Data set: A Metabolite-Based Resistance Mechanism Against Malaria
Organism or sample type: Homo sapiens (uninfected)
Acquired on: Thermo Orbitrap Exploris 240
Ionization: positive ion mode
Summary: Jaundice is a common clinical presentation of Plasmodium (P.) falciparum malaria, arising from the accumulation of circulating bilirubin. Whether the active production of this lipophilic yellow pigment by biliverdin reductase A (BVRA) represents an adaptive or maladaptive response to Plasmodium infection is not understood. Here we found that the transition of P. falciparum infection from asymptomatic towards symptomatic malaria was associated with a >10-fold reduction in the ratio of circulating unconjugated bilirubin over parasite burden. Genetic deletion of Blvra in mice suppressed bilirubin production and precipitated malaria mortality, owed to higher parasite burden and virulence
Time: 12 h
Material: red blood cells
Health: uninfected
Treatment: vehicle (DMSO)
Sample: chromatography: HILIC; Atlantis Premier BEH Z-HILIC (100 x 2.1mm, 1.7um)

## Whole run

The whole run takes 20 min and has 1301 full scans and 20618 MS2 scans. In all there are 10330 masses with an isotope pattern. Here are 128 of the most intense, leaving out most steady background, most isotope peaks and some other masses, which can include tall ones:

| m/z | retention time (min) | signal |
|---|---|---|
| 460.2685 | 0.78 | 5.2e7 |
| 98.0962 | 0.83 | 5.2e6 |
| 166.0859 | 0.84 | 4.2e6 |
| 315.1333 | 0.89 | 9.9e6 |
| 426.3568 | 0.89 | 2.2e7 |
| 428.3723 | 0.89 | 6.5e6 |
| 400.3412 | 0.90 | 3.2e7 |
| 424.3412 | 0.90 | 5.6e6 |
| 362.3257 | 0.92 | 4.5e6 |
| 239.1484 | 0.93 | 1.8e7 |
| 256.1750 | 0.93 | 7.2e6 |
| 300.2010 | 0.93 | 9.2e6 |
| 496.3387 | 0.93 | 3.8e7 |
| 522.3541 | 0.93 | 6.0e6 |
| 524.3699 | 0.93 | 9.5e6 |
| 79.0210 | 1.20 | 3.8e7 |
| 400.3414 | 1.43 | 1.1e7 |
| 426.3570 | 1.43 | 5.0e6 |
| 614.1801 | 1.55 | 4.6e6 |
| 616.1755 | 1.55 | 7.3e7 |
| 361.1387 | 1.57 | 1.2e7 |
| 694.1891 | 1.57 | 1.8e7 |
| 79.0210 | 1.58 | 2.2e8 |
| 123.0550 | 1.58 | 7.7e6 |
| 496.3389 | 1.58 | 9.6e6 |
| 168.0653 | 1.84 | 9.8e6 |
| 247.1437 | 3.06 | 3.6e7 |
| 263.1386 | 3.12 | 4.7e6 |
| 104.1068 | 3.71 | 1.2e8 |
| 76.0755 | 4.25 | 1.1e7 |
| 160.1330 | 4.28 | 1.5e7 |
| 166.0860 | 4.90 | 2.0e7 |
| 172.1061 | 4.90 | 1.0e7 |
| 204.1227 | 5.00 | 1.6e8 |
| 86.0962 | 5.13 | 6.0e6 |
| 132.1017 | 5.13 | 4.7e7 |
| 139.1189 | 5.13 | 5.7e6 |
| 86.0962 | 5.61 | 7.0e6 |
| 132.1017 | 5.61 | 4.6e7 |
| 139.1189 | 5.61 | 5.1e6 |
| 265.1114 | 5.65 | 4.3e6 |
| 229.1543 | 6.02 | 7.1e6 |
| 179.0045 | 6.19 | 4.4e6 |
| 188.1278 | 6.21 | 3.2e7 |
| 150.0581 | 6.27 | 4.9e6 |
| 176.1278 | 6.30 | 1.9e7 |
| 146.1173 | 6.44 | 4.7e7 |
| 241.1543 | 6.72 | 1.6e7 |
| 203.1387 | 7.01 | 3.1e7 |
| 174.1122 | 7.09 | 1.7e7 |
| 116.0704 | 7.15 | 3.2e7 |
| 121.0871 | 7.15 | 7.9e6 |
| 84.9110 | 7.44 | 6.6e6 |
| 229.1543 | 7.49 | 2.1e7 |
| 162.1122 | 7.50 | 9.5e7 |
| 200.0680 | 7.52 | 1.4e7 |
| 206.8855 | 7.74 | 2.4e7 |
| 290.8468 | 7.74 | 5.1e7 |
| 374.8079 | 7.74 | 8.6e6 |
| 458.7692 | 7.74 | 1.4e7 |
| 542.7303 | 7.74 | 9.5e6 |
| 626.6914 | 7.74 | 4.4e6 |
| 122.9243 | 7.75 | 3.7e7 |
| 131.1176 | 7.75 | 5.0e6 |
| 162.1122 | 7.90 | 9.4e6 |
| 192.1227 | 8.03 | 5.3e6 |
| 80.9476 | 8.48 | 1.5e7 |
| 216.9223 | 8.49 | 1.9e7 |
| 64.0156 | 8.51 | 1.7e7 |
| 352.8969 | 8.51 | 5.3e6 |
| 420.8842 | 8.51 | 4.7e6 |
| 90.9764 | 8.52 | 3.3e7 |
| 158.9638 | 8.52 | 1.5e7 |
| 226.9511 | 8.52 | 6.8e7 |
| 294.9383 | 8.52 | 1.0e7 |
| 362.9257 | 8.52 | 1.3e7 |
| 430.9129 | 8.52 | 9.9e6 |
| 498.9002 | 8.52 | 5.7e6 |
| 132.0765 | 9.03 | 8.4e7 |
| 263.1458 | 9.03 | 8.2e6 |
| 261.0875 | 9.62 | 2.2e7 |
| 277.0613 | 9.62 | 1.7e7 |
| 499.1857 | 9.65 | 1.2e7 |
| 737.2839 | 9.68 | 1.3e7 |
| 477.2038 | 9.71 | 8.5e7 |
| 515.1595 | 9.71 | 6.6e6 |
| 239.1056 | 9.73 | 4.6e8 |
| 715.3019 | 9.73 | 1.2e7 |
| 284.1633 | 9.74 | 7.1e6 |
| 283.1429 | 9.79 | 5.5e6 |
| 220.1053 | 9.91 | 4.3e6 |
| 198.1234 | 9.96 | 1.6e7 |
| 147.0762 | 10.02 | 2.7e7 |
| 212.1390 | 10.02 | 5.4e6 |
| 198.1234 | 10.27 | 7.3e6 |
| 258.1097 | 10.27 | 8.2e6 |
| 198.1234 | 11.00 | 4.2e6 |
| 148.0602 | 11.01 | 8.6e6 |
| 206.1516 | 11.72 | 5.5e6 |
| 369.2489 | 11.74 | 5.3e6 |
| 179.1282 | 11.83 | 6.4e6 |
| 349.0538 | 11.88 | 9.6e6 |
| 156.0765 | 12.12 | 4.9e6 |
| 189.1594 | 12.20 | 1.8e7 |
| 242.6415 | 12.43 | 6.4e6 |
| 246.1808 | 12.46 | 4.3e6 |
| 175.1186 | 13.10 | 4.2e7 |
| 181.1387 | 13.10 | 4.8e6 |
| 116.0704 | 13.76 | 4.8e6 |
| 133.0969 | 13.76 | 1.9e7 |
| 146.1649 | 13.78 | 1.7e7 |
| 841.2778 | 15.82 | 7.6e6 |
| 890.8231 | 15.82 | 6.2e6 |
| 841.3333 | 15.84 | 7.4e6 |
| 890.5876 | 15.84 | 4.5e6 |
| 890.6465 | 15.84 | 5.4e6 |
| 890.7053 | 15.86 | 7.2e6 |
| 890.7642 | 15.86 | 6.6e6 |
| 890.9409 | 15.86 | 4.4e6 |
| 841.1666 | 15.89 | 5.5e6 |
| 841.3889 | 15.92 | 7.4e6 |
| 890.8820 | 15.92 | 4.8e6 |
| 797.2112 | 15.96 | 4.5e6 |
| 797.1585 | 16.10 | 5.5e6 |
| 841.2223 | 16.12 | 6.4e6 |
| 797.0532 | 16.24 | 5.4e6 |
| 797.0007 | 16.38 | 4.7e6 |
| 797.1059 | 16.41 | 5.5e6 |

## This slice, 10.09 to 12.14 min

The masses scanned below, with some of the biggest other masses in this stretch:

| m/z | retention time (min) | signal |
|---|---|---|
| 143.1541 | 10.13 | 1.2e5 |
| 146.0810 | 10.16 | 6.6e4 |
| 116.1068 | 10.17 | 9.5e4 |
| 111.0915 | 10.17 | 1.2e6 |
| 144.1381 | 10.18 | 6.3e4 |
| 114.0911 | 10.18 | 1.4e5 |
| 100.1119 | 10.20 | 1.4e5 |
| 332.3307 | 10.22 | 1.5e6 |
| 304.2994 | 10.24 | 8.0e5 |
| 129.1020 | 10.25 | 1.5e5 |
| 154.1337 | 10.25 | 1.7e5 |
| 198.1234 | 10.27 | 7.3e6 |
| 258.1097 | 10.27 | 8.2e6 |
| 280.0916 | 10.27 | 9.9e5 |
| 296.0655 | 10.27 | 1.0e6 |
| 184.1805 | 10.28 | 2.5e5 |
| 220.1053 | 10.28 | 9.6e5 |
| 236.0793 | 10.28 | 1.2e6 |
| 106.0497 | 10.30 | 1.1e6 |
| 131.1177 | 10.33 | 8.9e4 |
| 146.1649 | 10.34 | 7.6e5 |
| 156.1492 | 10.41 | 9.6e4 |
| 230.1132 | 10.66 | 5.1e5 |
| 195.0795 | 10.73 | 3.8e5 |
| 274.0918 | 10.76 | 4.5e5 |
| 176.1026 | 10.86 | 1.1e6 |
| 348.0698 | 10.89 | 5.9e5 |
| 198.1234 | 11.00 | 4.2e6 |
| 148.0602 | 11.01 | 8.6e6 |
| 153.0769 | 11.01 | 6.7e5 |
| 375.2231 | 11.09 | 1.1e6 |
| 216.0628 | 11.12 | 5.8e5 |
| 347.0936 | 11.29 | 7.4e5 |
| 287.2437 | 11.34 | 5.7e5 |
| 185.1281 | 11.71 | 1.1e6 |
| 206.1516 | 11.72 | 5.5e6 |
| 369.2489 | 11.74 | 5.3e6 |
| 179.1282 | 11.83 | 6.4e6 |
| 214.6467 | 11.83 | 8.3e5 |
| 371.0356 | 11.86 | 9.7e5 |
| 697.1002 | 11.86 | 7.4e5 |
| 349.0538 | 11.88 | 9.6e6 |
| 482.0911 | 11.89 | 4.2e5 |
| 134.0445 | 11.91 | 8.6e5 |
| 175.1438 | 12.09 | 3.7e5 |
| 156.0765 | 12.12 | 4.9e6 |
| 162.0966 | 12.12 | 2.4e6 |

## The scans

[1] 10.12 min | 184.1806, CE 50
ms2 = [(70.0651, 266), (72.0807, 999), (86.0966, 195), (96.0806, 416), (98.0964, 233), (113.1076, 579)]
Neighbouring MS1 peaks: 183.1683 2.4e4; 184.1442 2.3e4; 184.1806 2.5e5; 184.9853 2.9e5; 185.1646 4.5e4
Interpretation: C10H22N3+; most likely C10H21N3 as [M+H]+. No structure assigned.
Peaks:
- 70.0651 = C4H8N+
- 72.0807 = C4H10N+
- 86.0966 = C5H12N+ (C5H10N2 lost)
- 96.0806 = C6H10N+ (C4H12N2 lost)
- 98.0964 = C6H12N+ (C4H10N2 lost)
- 113.1076 = C6H13N2+ (C4H9N lost)
Possible structures for C10H21N3 [M+H]+ (probability):
- 0.18 N'-(3,4,5,6-tetrahydro-2H-azepin-7-yl)butane-1,4-diamine, NCCCCNC1=NCCCCC1
- 0.82 other

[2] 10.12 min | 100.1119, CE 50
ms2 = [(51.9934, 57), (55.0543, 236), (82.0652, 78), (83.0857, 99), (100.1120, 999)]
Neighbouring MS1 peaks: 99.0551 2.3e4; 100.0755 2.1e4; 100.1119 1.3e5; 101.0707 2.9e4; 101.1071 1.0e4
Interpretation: Composition C6H14N+; not identified further.
Peaks:
- 55.0543 = C4H7+ (C2H7N lost)
- 83.0857 = C6H11+ (NH3 lost)
- 100.1120 = precursor

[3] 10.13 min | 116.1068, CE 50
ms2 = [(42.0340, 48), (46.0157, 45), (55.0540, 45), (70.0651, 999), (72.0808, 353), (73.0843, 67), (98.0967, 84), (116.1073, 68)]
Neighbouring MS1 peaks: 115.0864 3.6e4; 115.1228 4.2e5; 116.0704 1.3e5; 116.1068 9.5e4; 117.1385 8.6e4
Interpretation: Composition C6H14NO+; not identified further.
Peaks:
- 42.0340 = C2H4N+ (C4H10O lost)
- 55.0540 = C4H7+ (C2H7NO lost)
- 70.0651 = C4H8N+ (C2H6O lost)
- 72.0808 = C4H10N+ (C2H4O lost)
- 98.0967 = C6H12N+ (H2O lost)
- 116.1073 = precursor

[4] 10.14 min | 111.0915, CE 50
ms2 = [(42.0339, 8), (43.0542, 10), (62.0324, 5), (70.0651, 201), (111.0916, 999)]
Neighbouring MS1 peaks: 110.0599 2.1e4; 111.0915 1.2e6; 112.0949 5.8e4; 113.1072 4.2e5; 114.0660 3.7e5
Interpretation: Composition C6H11N2+; not identified further.
Peaks:
- 42.0339 = C2H4N+ (C4H7N lost)
- 43.0542 = C3H7+ (C3H4N2 lost)
- 70.0651 = C4H8N+ (C2H3N lost)
- 111.0916 = precursor

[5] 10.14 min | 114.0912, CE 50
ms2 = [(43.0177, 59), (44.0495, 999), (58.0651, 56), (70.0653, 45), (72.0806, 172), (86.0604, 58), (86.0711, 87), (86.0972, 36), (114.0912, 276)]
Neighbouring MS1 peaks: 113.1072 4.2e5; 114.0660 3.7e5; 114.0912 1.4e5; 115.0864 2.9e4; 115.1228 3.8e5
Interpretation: Composition C6H12NO+; not identified further.
Peaks:
- 43.0177 = C2H3O+ (C4H9N lost)
- 44.0495 = C2H6N+ (C4H6O lost)
- 58.0651 = C3H8N+ (C3H4O lost)
- 70.0653 = C4H8N+ (C2H4O lost)
- 72.0806 = C4H10N+ (C2H2O lost)
- 86.0604 = C4H8NO+ (C2H4 lost)
- 114.0912 = precursor

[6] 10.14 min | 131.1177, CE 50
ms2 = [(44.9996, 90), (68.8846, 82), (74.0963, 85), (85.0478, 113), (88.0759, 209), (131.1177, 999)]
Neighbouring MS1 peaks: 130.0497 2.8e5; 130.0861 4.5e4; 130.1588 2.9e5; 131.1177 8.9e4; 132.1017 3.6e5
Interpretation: Composition C6H15N2O+; not identified further. Possibly formed in the source.
Peaks:
- 74.0963 = C4H12N+ (C2H3NO lost)
- 88.0759 = C4H10NO+ (C2H5N lost)
- 131.1177 = precursor

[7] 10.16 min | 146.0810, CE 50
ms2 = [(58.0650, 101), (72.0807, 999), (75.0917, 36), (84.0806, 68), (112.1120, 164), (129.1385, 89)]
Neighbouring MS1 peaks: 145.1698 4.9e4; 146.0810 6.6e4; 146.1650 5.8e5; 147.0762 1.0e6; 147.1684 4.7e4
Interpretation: C6H12NO3+; most likely C6H11NO3 as [M+H]+. No structure assigned. Class: Carboxylic acids and derivatives.
Peaks:
- 58.0650 = C3H8N+ (C3H4O3 lost)
- 72.0807 = C4H10N+ (C2H2O3 lost)
- 84.0806 = C5H10N+ (CH2O3 lost)

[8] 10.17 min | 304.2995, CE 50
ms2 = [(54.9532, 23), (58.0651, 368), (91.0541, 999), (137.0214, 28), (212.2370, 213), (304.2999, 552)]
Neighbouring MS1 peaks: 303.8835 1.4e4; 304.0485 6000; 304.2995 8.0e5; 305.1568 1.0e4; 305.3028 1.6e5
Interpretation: Benzododecinium, CCCCCCCCCCCC[N+](C)(C)Cc1ccccc1 or a close isomer (C21H38N, [M]+).
Peaks:
- 58.0651 = C3H8N+
- 91.0541 = C7H7+
- 212.2370 = C14H30N+ (C7H8 lost)
- 304.2999 = precursor

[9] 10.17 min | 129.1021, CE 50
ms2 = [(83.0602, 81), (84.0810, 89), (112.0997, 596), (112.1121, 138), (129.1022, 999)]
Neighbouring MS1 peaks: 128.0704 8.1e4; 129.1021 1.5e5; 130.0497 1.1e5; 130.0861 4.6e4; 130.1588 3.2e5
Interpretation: Composition C6H13N2O+; not identified further.
Peaks:
- 83.0602 = C4H7N2+ (C2H6O lost)
- 84.0810 = C5H10N+ (CH3NO lost)
- 129.1022 = precursor
Possible structures for C6H12N2O [M+H]+ (probability):
- 0.22 1-oxido-4-aza-1-azoniabicyclo[2.2.2]octane, [O-][N+]12CCN(CC1)CC2
- 0.04 6-hydroxy-1,6-diazabicyclo[3.2.1]octane, ON1CN2CCCC1C2
- 0.74 other

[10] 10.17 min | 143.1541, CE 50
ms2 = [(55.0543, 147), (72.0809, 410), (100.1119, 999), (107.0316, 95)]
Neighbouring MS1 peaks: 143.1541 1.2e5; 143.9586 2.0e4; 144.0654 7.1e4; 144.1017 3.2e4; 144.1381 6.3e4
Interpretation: Composition C8H19N2+; not identified further.
Peaks:
- 55.0543 = C4H7+ (C4H12N2 lost)
- 72.0809 = C4H10N+ (C4H9N lost)
- 100.1119 = C6H14N+ (C2H5N lost)

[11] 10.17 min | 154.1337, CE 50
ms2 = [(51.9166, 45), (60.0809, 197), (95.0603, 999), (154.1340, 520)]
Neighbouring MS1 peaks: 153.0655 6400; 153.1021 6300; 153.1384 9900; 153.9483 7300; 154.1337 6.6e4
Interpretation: Composition C8H16N3+; not identified further. Possibly formed in the source.
Peaks:
- 60.0809 = C3H10N+ (C5H6N2 lost)
- 95.0603 = C5H7N2+ (C3H9N lost)
- 154.1340 = precursor

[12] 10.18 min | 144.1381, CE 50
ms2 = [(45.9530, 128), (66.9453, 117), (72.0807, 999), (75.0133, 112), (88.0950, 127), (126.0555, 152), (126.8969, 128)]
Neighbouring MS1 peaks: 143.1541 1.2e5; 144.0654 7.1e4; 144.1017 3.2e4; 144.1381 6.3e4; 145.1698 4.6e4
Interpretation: Composition C8H18NO+; not identified further.
Peaks:
- 72.0807 = C4H10N+ (C4H8O lost)

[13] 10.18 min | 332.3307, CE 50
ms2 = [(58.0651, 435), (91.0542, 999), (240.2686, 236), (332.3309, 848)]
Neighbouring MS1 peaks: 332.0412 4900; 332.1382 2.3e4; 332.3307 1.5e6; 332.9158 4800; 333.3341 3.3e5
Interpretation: Composition C23H42N+; not identified further. Class: Benzene and substituted derivatives.
Peaks:
- 58.0651 = C3H8N+
- 91.0542 = C7H7+
- 240.2686 = C16H34N+ (C7H8 lost)
- 332.3309 = precursor

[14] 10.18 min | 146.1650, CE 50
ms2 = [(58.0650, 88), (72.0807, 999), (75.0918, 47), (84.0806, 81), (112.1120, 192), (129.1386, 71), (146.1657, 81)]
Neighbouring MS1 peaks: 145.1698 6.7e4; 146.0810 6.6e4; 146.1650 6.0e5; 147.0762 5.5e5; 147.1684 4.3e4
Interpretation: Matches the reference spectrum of spermidine. Formula C7H19N3, ion [M+H]+, structure NCCCCNCCCN. Compound class: Organonitrogen compounds.
Peaks:
- 58.0650 = C3H8N+ (C4H12N2 lost)
- 72.0807 = C4H10N+ (*CCCCN)
- 75.0918 = C3H11N2+ (C4H9N lost)
- 129.1386 = C7H17N2+ (NH3 lost)
- 146.1657 = precursor

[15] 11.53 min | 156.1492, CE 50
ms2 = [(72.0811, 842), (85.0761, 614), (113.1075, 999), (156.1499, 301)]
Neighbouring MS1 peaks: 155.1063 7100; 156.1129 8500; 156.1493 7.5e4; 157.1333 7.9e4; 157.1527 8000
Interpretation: C8H18N3+; most likely C8H17N3 as [M+H]+. No structure assigned.
Peaks:
- 72.0811 = C4H10N+ (C4H8N2 lost)
- 85.0761 = C4H9N2+ (C4H9N lost)
- 113.1075 = C6H13N2+ (C2H5N lost)
- 156.1499 = precursor

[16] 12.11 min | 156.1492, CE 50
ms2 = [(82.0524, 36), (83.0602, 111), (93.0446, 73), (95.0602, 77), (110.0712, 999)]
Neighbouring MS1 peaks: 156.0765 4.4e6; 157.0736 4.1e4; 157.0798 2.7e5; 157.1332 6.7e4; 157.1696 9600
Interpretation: Best ion formula, uncertain: C8H18N3+. Much of the strong signal is not assigned to this ion. The spectrum may be mixed.

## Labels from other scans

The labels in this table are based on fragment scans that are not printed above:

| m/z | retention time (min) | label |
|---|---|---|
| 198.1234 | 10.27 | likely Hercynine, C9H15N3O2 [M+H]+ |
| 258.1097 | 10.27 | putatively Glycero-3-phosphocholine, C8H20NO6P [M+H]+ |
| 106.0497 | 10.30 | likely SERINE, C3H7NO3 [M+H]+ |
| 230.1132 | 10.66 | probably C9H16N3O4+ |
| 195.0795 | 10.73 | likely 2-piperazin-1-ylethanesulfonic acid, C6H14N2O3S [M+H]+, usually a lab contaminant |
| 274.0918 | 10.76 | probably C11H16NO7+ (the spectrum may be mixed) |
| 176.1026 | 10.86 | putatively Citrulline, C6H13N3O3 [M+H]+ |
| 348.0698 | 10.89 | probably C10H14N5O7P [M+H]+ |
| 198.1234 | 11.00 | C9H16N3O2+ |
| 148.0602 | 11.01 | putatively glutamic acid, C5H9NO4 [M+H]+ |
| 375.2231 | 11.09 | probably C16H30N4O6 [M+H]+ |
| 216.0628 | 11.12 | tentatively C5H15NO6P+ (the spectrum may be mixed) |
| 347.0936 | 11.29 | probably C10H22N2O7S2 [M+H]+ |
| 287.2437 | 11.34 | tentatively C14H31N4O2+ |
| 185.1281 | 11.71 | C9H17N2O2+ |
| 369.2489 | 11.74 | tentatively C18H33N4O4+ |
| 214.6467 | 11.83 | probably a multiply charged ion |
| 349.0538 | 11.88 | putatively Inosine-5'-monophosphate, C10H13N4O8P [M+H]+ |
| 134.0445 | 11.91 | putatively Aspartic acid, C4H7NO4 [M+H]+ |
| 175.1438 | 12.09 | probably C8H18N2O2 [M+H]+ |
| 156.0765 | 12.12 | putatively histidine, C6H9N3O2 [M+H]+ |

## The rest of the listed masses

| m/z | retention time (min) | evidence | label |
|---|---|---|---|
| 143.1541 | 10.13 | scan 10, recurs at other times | C8H19N2+ (perhaps background, or a peak's tail) |
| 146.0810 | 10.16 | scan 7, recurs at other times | probably C6H11NO3 [M+H]+ (perhaps background, or a peak's tail) |
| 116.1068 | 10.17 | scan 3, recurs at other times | C6H14NO+ (perhaps background, or a peak's tail) |
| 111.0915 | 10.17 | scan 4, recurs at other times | C6H11N2+ (perhaps background, or a peak's tail) |
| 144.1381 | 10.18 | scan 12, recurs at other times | C8H18NO+ (perhaps background, or a peak's tail) |
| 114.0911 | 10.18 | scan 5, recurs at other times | C6H12NO+ (perhaps background, or a peak's tail) |
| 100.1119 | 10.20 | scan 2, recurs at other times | C6H14N+ (perhaps background, or a peak's tail) |
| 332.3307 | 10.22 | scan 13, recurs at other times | C23H42N+ (perhaps background, or a peak's tail) |
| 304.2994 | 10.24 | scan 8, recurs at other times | Benzododecinium or an isomer, C21H38N [M]+, usually a lab contaminant (perhaps background, or a peak's tail) |
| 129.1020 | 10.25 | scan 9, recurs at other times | C6H13N2O+ (perhaps background, or a peak's tail) |
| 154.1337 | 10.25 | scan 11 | C8H16N3+ |
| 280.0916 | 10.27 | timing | probably [M+Na]+ of the molecule that gives 258.1097 (putatively Glycero-3-phosphocholine) |
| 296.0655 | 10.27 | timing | probably [M+K]+ of the molecule that gives 258.1097 (putatively Glycero-3-phosphocholine) |
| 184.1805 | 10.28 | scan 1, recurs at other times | probably C10H21N3 [M+H]+ (perhaps background, or a peak's tail) |
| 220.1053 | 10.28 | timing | probably [M+Na]+ of the molecule that gives 198.1234 (likely Hercynine) |
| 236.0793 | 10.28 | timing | probably [M+K]+ of the molecule that gives 198.1234 (likely Hercynine) |
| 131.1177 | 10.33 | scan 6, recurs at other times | C6H15N2O+ (perhaps background, or a peak's tail) |
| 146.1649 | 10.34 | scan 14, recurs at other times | putatively spermidine, C7H19N3 [M+H]+ (perhaps background, or a peak's tail) |
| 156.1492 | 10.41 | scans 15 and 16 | probably C8H17N3 [M+H]+ |
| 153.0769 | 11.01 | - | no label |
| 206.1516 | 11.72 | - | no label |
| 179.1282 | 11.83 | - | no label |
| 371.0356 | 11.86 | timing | probably [M+Na]+ of the molecule that gives 349.0538 (putatively Inosine-5'-monophosphate) |
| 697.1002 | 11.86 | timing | probably [2M+H]+ of the molecule that gives 349.0538 (putatively Inosine-5'-monophosphate) |
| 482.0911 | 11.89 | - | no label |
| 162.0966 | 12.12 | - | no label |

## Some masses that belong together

- At 10.27 min, 3 masses probably come from one molecule, putatively Glycero-3-phosphocholine (C8H20NO6P): 258.1097 [M+H]+, 280.0916 [M+Na]+ and 296.0655 [M+K]+.
- At 10.27 min, 3 masses probably come from one molecule, likely Hercynine (C9H15N3O2): 198.1234 [M+H]+, 220.1053 [M+Na]+ and 236.0793 [M+K]+.
- At 11.88 min, 3 masses probably come from one molecule, putatively Inosine-5'-monophosphate (C10H13N4O8P): 349.0538 [M+H]+, 371.0356 [M+Na]+ and 697.1002 [2M+H]+.